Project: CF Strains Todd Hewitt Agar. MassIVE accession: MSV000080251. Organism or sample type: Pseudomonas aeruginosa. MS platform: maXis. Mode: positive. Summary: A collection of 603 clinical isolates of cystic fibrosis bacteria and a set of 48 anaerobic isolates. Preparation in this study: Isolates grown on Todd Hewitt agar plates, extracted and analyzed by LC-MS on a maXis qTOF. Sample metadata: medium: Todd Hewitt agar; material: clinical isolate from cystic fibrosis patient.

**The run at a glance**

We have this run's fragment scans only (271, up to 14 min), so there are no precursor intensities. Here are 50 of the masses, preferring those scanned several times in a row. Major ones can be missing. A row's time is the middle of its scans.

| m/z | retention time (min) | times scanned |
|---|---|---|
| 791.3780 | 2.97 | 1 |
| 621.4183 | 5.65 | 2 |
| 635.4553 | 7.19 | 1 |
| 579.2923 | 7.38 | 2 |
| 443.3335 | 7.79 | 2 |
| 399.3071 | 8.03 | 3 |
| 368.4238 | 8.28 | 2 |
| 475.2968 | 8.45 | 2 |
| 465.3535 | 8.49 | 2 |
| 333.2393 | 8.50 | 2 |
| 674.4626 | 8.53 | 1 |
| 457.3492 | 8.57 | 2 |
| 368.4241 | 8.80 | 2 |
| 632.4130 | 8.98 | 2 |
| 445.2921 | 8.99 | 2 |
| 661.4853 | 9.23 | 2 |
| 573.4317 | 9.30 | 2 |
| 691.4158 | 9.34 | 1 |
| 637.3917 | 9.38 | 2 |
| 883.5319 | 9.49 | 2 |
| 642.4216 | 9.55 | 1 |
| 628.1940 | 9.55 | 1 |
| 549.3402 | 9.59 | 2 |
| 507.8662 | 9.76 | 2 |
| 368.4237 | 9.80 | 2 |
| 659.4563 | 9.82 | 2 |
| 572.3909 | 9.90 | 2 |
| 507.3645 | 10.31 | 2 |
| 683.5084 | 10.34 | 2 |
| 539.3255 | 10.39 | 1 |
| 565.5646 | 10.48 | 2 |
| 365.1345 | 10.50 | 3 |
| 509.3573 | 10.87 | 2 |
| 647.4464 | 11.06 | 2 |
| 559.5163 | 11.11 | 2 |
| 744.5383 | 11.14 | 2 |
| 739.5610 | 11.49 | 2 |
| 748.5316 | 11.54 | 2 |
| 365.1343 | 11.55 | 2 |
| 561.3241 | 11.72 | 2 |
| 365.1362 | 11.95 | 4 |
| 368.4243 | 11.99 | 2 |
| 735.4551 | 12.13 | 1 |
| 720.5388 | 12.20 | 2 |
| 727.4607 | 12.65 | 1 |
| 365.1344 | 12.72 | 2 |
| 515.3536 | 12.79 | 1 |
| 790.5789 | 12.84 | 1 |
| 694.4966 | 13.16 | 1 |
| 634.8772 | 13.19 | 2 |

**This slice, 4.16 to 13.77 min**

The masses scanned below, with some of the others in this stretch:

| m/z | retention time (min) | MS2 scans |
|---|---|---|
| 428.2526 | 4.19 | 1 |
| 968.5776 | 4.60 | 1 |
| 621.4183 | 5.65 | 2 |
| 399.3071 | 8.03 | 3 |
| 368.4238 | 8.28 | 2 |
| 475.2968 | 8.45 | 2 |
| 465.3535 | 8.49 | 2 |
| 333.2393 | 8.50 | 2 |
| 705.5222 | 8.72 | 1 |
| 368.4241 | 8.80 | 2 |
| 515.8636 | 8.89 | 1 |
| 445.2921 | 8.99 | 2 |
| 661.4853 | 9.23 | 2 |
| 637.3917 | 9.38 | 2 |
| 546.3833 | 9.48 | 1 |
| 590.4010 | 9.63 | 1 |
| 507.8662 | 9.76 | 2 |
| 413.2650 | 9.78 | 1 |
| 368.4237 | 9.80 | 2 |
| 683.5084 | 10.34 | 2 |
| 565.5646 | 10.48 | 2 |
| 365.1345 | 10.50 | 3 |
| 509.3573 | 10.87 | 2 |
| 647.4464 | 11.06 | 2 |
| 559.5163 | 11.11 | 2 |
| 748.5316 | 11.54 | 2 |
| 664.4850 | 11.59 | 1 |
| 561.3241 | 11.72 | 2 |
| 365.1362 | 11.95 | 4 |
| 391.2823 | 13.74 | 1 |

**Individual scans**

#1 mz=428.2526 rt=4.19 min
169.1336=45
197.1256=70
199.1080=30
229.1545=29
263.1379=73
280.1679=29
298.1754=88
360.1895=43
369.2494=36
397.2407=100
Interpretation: Mass differences fit C5H8 to 360.1895.

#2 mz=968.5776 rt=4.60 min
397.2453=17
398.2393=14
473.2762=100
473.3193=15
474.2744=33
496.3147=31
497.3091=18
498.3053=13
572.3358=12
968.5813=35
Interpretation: Ion C49H78N9O11+, likely [M+H]+ of C49H77N9O11; structure open. A better scan would help confirm this.
Chance of each structure for C49H77N9O11 [M+H]+:
- CC(C)CC(NC(=O)C(Cc1ccccc1)NC(=O)C1CCCN1C(=O)C1CCCN1C(=O)C(NC(=O)C(NC(=O)C(NC(=O)C1CCCN1C(=O)C(N)C(C)O)C(C)C)C(C)C)C(C)C)C(=O)O: 31%
- other: 69%

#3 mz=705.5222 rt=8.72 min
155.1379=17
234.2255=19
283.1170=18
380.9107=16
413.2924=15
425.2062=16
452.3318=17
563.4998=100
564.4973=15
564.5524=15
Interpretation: Mass differences fit C2H8NO4P to 564.4973.

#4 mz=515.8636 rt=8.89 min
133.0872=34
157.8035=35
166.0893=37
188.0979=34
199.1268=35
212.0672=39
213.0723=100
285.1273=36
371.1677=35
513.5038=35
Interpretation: No confident match or formula.

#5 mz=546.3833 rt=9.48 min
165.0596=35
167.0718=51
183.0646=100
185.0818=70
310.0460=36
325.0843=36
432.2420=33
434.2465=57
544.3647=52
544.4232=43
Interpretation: Not annotated.

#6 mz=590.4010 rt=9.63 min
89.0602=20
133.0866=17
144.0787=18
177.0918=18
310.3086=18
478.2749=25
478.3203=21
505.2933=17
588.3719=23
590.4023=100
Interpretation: Ion formula probably C34H56NO7+. This spectrum alone may not be enough to confirm it.
Fragment ions:
- m/z 590.4023 precursor
- m/z 478.2749 C26H40NO7+
- m/z 310.3086 C20H40NO+
- m/z 177.0918 C11H13O2+

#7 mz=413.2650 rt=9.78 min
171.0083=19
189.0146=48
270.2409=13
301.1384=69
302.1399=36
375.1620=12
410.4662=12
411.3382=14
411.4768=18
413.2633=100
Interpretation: Tentatively Dioctyl Phthalate, CCCCCCCCOC(=O)c1ccccc1C(=O)OCCCCCCCC or a related isomer (C24H38O4, [M+Na]+).

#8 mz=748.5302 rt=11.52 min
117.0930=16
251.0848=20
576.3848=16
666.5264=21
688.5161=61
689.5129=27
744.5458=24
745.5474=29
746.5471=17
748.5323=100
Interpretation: Unassigned.

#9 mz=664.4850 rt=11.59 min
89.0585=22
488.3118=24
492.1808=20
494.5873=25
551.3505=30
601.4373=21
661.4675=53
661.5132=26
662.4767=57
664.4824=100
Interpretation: By mass alone: 89.0585 C4H9O2+. Often a marker: 89.0585 (polyethylene glycol unit); isomers are possible.

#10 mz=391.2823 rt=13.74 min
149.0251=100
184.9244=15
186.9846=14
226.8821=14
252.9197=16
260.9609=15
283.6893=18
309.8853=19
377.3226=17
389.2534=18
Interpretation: Ion formula probably C24H39O4+. A better scan would help confirm this. Some main peaks are unassigned, so the spectrum may be mixed.

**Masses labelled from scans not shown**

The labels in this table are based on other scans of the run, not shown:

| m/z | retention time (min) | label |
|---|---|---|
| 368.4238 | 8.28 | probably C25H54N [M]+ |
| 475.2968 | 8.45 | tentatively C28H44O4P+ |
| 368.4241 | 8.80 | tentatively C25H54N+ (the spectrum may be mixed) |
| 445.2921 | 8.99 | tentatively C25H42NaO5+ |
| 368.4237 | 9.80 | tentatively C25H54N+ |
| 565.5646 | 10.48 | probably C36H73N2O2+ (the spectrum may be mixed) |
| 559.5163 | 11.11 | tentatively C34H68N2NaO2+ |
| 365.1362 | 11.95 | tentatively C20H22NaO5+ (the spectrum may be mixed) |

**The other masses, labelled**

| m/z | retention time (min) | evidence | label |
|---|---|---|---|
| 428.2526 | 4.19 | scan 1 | unknown |
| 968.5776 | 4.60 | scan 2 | probably C49H77N9O11 [M+H]+ |
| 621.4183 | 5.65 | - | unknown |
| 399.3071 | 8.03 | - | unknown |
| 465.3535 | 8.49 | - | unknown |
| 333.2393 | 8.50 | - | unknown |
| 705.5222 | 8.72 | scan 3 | unknown |
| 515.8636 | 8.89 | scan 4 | unknown |
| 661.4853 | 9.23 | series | likely a PEG-type polymer or detergent, one of a series 44.026 Da apart in neutral mass |
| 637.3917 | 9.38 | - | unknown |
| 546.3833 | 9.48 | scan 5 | unknown |
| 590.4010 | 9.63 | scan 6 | tentatively C34H56NO7+ |
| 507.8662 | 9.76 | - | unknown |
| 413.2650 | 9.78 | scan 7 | tentatively Dioctyl Phthalate or an isomer, C24H38O4 [M+Na]+, usually a lab contaminant |
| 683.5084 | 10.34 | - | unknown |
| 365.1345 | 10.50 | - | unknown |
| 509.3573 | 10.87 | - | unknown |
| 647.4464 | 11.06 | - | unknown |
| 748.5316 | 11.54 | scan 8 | unknown |
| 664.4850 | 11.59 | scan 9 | unknown |
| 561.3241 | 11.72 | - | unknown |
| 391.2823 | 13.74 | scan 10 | tentatively C24H39O4+ (the spectrum may be mixed) |